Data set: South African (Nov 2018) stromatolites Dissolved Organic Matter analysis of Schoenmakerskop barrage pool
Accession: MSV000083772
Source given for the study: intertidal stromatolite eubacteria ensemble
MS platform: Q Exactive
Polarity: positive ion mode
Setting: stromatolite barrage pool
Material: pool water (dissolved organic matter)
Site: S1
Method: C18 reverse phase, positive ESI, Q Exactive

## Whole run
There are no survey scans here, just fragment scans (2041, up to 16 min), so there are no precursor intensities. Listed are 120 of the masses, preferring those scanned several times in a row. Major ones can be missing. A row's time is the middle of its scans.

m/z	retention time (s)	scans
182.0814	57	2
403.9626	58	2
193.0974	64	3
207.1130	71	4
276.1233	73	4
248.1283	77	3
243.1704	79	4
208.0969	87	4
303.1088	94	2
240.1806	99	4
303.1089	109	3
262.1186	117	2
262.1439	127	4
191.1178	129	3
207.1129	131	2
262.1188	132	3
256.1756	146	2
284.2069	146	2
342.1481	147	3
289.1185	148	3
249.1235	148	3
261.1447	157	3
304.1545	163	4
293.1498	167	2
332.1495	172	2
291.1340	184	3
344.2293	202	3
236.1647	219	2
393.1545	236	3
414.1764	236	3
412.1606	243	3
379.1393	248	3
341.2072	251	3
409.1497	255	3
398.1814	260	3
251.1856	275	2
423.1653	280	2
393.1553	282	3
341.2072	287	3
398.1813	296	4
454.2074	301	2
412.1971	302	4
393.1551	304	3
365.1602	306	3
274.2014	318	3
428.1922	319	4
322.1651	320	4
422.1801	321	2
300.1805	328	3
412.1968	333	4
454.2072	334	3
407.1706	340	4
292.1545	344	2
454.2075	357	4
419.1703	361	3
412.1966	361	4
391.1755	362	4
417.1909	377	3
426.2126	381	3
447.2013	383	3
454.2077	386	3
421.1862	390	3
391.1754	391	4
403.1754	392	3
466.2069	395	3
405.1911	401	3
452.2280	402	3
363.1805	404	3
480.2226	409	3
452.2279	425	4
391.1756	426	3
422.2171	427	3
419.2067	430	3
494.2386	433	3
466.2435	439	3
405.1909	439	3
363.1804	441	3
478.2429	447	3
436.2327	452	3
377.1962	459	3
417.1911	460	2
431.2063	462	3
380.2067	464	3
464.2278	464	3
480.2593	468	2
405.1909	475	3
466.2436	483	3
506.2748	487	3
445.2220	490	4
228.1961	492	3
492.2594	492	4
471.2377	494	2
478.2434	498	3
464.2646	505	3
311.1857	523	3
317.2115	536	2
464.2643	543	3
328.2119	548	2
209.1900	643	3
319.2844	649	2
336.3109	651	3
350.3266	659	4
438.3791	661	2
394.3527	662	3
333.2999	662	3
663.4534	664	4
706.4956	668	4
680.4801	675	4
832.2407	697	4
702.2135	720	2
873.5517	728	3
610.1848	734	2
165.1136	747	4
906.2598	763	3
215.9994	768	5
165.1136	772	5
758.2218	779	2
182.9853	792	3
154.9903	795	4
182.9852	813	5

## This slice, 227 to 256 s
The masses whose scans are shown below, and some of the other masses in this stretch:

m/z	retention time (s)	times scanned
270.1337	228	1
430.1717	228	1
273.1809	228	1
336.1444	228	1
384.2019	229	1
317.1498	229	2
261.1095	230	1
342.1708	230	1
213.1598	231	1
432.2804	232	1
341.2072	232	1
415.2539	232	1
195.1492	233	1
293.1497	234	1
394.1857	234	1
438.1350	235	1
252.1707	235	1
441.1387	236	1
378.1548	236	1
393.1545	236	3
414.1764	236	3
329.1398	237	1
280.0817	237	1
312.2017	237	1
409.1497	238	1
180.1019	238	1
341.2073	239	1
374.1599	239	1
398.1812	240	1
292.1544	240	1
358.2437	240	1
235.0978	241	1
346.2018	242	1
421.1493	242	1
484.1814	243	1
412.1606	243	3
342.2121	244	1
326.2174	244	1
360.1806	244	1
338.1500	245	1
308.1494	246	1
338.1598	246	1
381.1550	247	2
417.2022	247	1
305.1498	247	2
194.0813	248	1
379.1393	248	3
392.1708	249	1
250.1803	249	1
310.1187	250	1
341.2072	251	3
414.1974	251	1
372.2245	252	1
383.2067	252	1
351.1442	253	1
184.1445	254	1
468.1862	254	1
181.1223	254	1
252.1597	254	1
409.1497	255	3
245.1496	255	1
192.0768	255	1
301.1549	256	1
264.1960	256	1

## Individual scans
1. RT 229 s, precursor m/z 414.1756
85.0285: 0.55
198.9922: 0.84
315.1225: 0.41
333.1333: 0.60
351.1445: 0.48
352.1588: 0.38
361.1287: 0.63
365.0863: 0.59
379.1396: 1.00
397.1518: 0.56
Ion formula probably C19H28NO9+. Another ion of the same compound would help confirm this.
Peaks: 85.0285: C4H5O2+; 315.1225: C18H19O5+; 333.1333: C18H21O6+; 351.1445: C18H23O7+ (CH5NO2 lost); 361.1287: C19H21O7+ (2 H2O + NH3 lost); 379.1396: C19H23O8+ (H2O + NH3 lost)

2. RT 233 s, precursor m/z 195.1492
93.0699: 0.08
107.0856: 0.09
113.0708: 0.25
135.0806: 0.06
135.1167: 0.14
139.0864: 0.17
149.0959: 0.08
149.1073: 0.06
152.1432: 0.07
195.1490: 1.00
Ion formula probably C11H19N2O+.
Peaks: 93.0699: C7H9+; 107.0856: C8H11+ (C3H8N2O lost); 113.0708: C5H9N2O+ (C6H10 lost); 135.0806: C9H11O+ (C2H8N2 lost); 135.1167: C10H15+ (CH4N2O lost); 139.0864: C7H11N2O+ (C4H8 lost); 149.0959: C10H13O+ (CH6N2 lost); 149.1073: C9H13N2+ (C2H6O lost); 152.1432: C10H18N+ (HNCO lost); 195.1490: C11H19N2O+ (precursor)

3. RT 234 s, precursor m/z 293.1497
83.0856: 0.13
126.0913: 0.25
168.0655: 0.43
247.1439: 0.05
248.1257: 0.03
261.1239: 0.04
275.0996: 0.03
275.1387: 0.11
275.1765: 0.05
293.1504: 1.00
Ion formula C15H21N2O4+; adduct and structure open.
Peaks: 83.0856: C6H11+; 126.0913: C7H12NO+; 168.0655: C8H10NO3+; 247.1439: C14H19N2O2+ (CH2O2 lost); 261.1239: C14H17N2O3+ (CH4O lost); 275.1387: C15H19N2O3+ (H2O lost); 293.1504: C15H21N2O4+ (precursor)

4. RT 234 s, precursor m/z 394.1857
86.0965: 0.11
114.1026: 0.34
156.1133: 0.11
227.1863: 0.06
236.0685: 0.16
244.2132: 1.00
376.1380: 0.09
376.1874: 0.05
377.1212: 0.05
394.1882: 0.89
Low-mass fragments fit 156.1133 C7H14N3O+, 114.1026 C5H12N3+, 86.0965 C5H12N+.

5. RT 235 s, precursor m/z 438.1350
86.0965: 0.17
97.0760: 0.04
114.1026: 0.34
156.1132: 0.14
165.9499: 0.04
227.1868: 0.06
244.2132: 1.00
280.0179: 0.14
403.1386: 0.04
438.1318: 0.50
Low-mass fragments fit 156.1132 C7H14N3O+, 114.1026 C5H12N3+, 86.0965 C5H12N+.

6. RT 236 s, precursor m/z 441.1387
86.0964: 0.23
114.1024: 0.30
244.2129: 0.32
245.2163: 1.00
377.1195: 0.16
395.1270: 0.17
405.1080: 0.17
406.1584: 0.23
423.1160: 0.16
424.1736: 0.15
Low-mass fragments fit 114.1024 C5H12N3+, 86.0964 C5H12N+.

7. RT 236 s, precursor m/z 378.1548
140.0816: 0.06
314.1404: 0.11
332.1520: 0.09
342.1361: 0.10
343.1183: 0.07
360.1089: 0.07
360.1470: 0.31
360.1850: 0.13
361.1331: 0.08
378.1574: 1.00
Neutral losses: H2O + NH3 to 343.1183. Low-mass fragments fit 140.0816 C6H10N3O+.

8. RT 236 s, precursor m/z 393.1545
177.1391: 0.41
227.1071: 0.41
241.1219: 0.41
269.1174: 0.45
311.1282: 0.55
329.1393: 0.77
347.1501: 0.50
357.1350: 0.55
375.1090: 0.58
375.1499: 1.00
Neutral losses: CH2O2 + H2O to 329.1393.

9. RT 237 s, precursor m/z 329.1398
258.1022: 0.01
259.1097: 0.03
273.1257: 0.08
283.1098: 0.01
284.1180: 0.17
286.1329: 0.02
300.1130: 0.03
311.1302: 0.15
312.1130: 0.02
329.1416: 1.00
Neutral losses: NH3 to 312.1130, HNCO to 286.1329, CH3NO to 284.1180.

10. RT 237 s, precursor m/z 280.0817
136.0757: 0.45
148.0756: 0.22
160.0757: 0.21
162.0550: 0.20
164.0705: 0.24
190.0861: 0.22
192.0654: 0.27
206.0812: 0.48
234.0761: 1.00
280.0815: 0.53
Ion formula C13H14NO6+; adduct and structure open.
Peaks: 136.0757: C8H10NO+; 148.0756: C9H10NO+; 160.0757: C10H10NO+; 162.0550: C9H8NO2+; 164.0705: C9H10NO2+; 190.0861: C11H12NO2+ (C2H2O4 lost); 192.0654: C10H10NO3+ (C3H4O3 lost); 206.0812: C11H12NO3+ (C2H2O3 lost); 234.0761: C12H12NO4+ (CH2O2 lost); 280.0815: C13H14NO6+ (precursor)

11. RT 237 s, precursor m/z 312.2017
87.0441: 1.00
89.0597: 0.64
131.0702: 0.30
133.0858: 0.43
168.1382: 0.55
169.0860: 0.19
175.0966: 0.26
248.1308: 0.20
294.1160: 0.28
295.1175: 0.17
Ion formula C13H30NO7+; adduct and structure open.
Peaks: 87.0441: C4H7O2+; 89.0597: C4H9O2+; 131.0702: C6H11O3+; 133.0858: C6H13O3+; 168.1382: C10H18NO+; 169.0860: C9H13O3+

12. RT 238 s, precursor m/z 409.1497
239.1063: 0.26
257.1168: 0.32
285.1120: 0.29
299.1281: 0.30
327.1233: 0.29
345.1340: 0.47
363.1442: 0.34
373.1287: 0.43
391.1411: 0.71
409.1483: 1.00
Ion formula C20H25O9+; adduct and structure open.
Peaks: 239.1063: C16H15O2+; 257.1168: C16H17O3+; 285.1120: C17H17O4+; 299.1281: C18H19O4+; 327.1233: C19H19O5+; 345.1340: C19H21O6+ (CH2O2 + H2O lost); 363.1442: C19H23O7+ (CH2O2 lost); 373.1287: C20H21O7+ (2 H2O lost); 409.1483: C20H25O9+ (precursor)

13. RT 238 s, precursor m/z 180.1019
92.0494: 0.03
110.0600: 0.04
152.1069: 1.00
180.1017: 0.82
C10H13NO2, seen as [M+H]+; assigned to fusaric acid, CCCCc1ccc(C(=O)O)nc1.
Peaks: 152.1069: C9H14NO+ (CO lost); 180.1017: C10H14NO2+ (precursor)
Possible structures for C10H13NO2 [M+H]+ (probability): fusaric acid, CCCCc1ccc(C(=O)O)nc1, p=95%; none of these, p=5%

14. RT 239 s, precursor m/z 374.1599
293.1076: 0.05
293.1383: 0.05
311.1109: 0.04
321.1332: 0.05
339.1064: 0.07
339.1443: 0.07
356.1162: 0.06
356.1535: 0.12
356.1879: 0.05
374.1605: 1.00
Ion formula probably C20H24NO6+. A better scan would help confirm this.

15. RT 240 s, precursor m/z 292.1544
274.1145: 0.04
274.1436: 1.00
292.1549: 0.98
C16H22NO4+; most likely C16H21NO4 as [M+H]+. No structure assigned.
Peaks: 274.1436: C16H20NO3+ (H2O lost); 292.1549: C16H22NO4+ (precursor)
Possible structures for C16H21NO4 [M+H]+ (probability): O=C1CC2CC3C(=O)C4(O)N5CCCC13C4(C2)C(O)CC5, p=21%; O=C1C=C2C(O)(CCCN3CCC4=CCC(O)CC423)CO1, p=4%; none of these, p=75%

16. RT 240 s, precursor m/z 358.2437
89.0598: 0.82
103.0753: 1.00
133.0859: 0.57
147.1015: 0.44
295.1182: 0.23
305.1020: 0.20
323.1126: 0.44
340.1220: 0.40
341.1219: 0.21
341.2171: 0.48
Tentatively COCCOCCOCCOCCOCCOCCOCCO or a related isomer (C15H32O8, [M+NH4]+). Class: Organooxygen compounds.
Peaks: 89.0598: C4H9O2+; 103.0753: C5H11O2+; 133.0859: C6H13O3+; 147.1015: C7H15O3+; 341.2171: C15H33O8+ (NH3 lost)
Possible structures for C15H32O8 [M+NH4]+ (probability): COCCOCCOCCOCCOCCOCCOCCO, p=40%; none of these, p=60%

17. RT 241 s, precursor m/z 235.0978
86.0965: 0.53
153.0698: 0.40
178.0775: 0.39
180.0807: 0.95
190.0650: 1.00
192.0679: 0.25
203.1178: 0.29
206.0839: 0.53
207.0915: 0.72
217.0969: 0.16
C14H11N4+; most likely C14H10N4 as [M+H]+. No structure assigned.

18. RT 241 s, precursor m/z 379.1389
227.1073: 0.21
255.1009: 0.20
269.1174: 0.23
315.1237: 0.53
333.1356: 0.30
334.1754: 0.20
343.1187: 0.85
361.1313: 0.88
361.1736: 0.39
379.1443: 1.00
Ion formula C19H23O8+; adduct and structure open.

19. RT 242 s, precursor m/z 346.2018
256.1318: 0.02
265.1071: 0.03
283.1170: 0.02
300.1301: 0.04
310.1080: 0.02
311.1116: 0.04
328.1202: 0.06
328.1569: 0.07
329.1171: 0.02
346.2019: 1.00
Unassigned.

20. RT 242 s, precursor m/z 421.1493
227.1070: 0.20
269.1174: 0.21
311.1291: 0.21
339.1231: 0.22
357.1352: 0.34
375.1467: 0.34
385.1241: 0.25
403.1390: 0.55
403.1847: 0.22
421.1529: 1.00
Neutral losses: H2O to 403.1390.

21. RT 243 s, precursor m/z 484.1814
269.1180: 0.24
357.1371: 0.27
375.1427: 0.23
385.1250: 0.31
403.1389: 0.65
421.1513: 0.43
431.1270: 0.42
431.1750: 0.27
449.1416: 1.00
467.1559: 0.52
C22H30NO11+; most likely C22H26O11 as [M+NH4]+. No structure assigned.
Peaks: 269.1180: C17H17O3+; 375.1427: C20H23O7+; 403.1389: C21H23O8+; 467.1559: C22H27O11+ (NH3 lost)

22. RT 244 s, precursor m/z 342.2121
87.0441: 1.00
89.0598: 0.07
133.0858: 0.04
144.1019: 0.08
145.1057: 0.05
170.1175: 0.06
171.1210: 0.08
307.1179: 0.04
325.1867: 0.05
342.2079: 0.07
C14H32NO8+; most likely C14H28O8 as [M+NH4]+. No structure assigned.
Peaks: 87.0441: C4H7O2+; 89.0598: C4H9O2+; 133.0858: C6H13O3+; 170.1175: C9H16NO2+
Possible structures for C14H28O8 [M+NH4]+ (probability): formylmethyl hexaethylene glycol, O=CCOCCOCCOCCOCCOCCOCCO, p=10%; CC(=O)OCCOCCOCCOCCOCCOCCO (in silico), p=3%; none of these, p=87%

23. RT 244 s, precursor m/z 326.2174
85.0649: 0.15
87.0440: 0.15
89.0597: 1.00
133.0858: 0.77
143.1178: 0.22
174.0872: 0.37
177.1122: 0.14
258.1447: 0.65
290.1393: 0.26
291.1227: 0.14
Low-mass fragments fit 174.0872 C6H12N3O3+, 143.1178 C7H15N2O+, 133.0858 C6H13O3+, 89.0597 C4H9O2+, 87.0440 C4H7O2+, 85.0649 C5H9O+.

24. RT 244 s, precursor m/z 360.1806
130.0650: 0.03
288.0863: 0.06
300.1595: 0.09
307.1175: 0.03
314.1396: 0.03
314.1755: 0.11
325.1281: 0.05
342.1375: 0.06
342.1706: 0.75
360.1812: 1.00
Ion formula C20H26NO5+; adduct and structure open.
Peaks: 288.0863: C15H14NO5+ (C5H12 lost); 300.1595: C18H22NO3+ (C2H4O2 lost); 314.1755: C19H24NO3+ (CH2O2 lost); 342.1706: C20H24NO4+ (H2O lost); 360.1812: C20H26NO5+ (precursor)

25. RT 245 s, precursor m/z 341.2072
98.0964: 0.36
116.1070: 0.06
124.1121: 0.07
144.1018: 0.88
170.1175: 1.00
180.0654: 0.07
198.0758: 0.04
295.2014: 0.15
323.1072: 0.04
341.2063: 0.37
[M+H]+ of C17H28N2O5: Perindoprilat, CCCC(NC(C)C(=O)N1C(C(=O)O)CC2CCCCC21)C(=O)O, or an isomer much like it.
Peaks: 98.0964: C6H12N+; 116.1070: C6H14NO+; 124.1121: C8H14N+; 144.1018: C7H14NO2+; 170.1175: C9H16NO2+; 180.0654: C9H10NO3+; 198.0758: C9H12NO4+; 295.2014: C16H27N2O3+ (CH2O2 lost); 341.2063: C17H29N2O5+ (precursor)

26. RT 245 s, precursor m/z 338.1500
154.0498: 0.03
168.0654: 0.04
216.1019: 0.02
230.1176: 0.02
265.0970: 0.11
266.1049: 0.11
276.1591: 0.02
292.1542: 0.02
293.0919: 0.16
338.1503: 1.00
[M+H]+ of C19H19N3O3: Zolpidem carboxylic acid, Cc1ccc2nc(-c3ccc(C(=O)O)cc3)c(CC(=O)N(C)C)n2c1, or an isomer much like it.
Peaks: 154.0498: C7H8NO3+; 168.0654: C8H10NO3+; 216.1019: C13H14NO2+; 230.1176: C14H16NO2+; 265.0970: C16H13N2O2+ (C3H7NO lost); 266.1049: C16H14N2O2+•; 293.0919: C17H13N2O3+ (C2H7N lost); 338.1503: C19H20N3O3+ (precursor)
Possible structures for C19H19N3O3 [M+H]+ (probability): Zolpidem carboxylic acid, Cc1ccc2nc(-c3ccc(C(=O)O)cc3)c(CC(=O)N(C)C)n2c1, p=30%; Cc1ccc(-c2nc3ccc(C(=O)O)cn3c2CC(=O)N(C)C)cc1, p=25%; none of these, p=45%

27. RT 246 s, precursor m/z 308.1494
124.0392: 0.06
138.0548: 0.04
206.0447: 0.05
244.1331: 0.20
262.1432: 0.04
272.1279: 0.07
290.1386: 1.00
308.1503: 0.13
C16H22NO5+; most likely C16H21NO5 as [M+H]+. No structure assigned.
Peaks: 124.0392: C6H6NO2+; 138.0548: C7H8NO2+; 206.0447: C10H8NO4+; 244.1331: C15H18NO2+ (CH2O2 + H2O lost); 272.1279: C16H18NO3+ (2 H2O lost); 290.1386: C16H20NO4+ (H2O lost); 308.1503: C16H22NO5+ (precursor)

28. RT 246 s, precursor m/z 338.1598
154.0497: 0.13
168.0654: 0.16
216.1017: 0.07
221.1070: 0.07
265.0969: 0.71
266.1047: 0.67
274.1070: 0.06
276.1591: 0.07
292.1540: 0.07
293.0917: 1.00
Low-mass fragments fit 168.0654 C8H10NO3+, 154.0497 C7H8NO3+.

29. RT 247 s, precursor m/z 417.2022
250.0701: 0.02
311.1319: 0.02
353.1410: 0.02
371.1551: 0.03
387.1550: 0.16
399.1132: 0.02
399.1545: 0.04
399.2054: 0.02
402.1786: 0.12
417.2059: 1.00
No confident match or formula.

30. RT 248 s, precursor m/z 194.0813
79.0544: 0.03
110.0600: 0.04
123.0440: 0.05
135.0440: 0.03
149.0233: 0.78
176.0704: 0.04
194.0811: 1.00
Ion formula C10H12NO3+; adduct and structure open.
Peaks: 110.0600: C6H8NO+ (C4H4O2 lost); 123.0440: C7H7O2+ (C3H5NO lost); 149.0233: C8H5O3+ (C2H7N lost); 176.0704: C10H10NO2+ (H2O lost); 194.0811: C10H12NO3+ (precursor)

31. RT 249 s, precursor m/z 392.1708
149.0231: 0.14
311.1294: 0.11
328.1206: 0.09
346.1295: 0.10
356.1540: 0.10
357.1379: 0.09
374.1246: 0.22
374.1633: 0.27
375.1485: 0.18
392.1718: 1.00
Ion formula C20H26NO7+; adduct and structure open.

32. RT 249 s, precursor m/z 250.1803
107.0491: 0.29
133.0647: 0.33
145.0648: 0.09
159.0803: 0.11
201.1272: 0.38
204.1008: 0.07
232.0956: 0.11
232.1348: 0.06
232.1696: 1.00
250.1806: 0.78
[M+H]+ of C15H23NO2; best candidate, uncertain: N,O-Didesvenlafaxine, CNCC(c1ccc(O)cc1)C1(O)CCCCC1.
Peaks: 107.0491: C7H7O+; 133.0647: C9H9O+; 201.1272: C14H17O+; 232.1696: C15H22NO+ (H2O lost); 250.1806: C15H24NO2+ (precursor)
Possible structures for C15H23NO2 [M+H]+ (probability): N,O-Didesvenlafaxine, CNCC(c1ccc(O)cc1)C1(O)CCCCC1, p=57%; none of these, p=43%

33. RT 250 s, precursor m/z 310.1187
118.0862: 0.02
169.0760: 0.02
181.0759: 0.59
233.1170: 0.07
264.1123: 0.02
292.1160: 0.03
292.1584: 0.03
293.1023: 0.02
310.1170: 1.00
Neutral losses: C5H7NO3 to 181.0759. Tentative formulas, best first: C17H16N3O3+, score 0.88. The first would be C17H15N3O3 as [M+H]+. If C17H16N3O3+: fragments: 264.1123 C16H14N3O+, 181.0759 C12H9N2+.

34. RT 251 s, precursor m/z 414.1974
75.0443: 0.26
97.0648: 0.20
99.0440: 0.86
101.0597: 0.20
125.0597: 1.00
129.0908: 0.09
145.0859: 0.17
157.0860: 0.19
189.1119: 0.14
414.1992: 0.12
C16H32NO11+; most likely C16H28O11 as [M+NH4]+. No structure assigned.
Peaks: 75.0443: C3H7O2+; 97.0648: C6H9O+; 99.0440: C5H7O2+; 101.0597: C5H9O2+; 125.0597: C7H9O2+; 129.0908: C7H13O2+; 145.0859: C7H13O3+; 157.0860: C8H13O3+; 189.1119: C9H17O4+; 414.1992: C16H32NO11+ (precursor)

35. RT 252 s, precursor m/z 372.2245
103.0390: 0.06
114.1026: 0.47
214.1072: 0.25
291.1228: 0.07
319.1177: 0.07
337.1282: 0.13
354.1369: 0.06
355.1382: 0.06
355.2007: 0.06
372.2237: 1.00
C16H30N5O5+; most likely C16H29N5O5 as [M+H]+. No structure assigned.
Peaks: 103.0390: C4H7O3+; 114.1026: C5H12N3+; 214.1072: C10H16NO4+; 372.2237: C16H30N5O5+ (precursor)

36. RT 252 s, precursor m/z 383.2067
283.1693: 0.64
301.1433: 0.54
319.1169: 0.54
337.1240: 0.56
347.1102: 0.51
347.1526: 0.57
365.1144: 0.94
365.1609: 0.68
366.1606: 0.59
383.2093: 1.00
Ion formula probably C20H31O7+.

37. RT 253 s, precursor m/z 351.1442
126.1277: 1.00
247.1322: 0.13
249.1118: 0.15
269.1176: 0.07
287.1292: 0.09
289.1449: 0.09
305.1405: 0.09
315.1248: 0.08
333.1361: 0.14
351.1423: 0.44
C18H23O7+; most likely C18H22O7 as [M+H]+. No structure assigned.

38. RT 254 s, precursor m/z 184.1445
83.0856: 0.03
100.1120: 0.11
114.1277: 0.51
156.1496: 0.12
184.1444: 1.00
C9H18N3O+; most likely C9H17N3O as [M+H]+. No structure assigned. Class: Carboxylic acids and derivatives.
Peaks: 83.0856: C6H11+; 100.1120: C6H14N+ (C3H4N2O lost); 114.1277: C7H16N+ (C2H2N2O lost); 156.1496: C8H18N3+ (CO lost); 184.1444: C9H18N3O+ (precursor)
Possible structures for C9H17N3O [M+H]+ (probability): CCCCCC1C(=O)N=C(N)N1C (in silico), p=16%; none of these, p=84%

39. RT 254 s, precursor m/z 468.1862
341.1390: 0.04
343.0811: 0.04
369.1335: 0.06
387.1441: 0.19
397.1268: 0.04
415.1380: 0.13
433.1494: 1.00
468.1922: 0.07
C22H30NO10+; most likely C22H26O10 as [M+NH4]+. No structure assigned.
Peaks: 369.1335: C21H21O6+; 387.1441: C21H23O7+; 415.1380: C22H23O8+ (2 H2O + NH3 lost); 433.1494: C22H25O9+ (H2O + NH3 lost)

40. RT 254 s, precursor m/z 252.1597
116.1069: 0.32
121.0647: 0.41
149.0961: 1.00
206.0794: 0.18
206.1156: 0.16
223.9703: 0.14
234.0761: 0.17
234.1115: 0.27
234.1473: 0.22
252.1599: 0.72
C14H22NO3+; most likely C14H21NO3 as [M+H]+. No structure assigned.
Peaks: 116.1069: C6H14NO+; 121.0647: C8H9O+; 149.0961: C10H13O+; 252.1599: C14H22NO3+ (precursor)

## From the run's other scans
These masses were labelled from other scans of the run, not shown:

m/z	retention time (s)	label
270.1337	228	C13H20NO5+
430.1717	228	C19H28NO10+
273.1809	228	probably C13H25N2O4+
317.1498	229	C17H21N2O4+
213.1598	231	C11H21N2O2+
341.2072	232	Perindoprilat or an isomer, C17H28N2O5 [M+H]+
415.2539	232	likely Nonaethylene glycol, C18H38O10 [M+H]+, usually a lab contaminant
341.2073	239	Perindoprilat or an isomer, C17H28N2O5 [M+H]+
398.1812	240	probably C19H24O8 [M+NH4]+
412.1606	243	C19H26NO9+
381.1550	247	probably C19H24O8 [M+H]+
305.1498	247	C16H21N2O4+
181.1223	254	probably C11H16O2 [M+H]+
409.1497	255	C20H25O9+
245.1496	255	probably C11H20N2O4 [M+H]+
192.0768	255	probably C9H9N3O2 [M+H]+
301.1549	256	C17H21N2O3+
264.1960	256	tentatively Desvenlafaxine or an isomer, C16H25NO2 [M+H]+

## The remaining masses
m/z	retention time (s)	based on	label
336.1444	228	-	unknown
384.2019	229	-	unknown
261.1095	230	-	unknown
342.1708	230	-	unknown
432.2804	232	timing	probably [M+NH4]+ of the molecule that gives 415.2539 (likely Nonaethylene glycol), usually a lab contaminant
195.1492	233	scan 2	tentatively C11H19N2O+
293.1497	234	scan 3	C15H21N2O4+
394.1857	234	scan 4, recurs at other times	unknown (perhaps background, or a peak's tail)
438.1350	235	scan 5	unknown
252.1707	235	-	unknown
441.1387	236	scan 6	unknown
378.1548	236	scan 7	unknown
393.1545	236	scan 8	unknown
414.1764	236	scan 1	tentatively C19H28NO9+
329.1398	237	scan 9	unknown
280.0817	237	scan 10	C13H14NO6+
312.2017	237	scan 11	C13H30NO7+
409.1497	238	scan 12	C20H25O9+
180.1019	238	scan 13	fusaric acid, C10H13NO2 [M+H]+
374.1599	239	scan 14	tentatively C20H24NO6+
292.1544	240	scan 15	probably C16H21NO4 [M+H]+
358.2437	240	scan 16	tentatively COCCOCCOCCOCCOCCOCCOCCO or an isomer, C15H32O8 [M+NH4]+, usually a lab contaminant
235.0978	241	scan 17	probably C14H10N4 [M+H]+
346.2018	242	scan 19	unknown
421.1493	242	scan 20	unknown
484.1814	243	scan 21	probably C22H26O11 [M+NH4]+
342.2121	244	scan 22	probably C14H28O8 [M+NH4]+
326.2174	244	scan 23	unknown
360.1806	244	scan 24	C20H26NO5+
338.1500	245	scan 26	Zolpidem carboxylic acid or an isomer, C19H19N3O3 [M+H]+
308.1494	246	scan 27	probably C16H21NO5 [M+H]+
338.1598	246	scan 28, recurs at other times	unknown (perhaps background, or a peak's tail)
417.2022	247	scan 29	unknown
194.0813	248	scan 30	C10H12NO3+
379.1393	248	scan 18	probably C19H23O8+
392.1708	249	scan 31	probably C20H26NO7+
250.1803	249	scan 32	tentatively N,O-Didesvenlafaxine, C15H23NO2 [M+H]+
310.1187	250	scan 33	unknown
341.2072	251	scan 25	Perindoprilat or an isomer, C17H28N2O5 [M+H]+
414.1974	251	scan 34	probably C16H28O11 [M+NH4]+
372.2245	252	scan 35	probably C16H29N5O5 [M+H]+
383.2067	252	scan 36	tentatively C20H31O7+
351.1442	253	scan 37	probably C18H22O7 [M+H]+
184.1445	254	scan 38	probably C9H17N3O [M+H]+
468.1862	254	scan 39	probably C22H26O10 [M+NH4]+
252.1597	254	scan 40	probably C14H21NO3 [M+H]+

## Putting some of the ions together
- At 232 s, 2 masses probably come from one molecule, likely Nonaethylene glycol (C18H38O10), usually a lab contaminant: 415.2539 [M+H]+ and 432.2804 [M+NH4]+.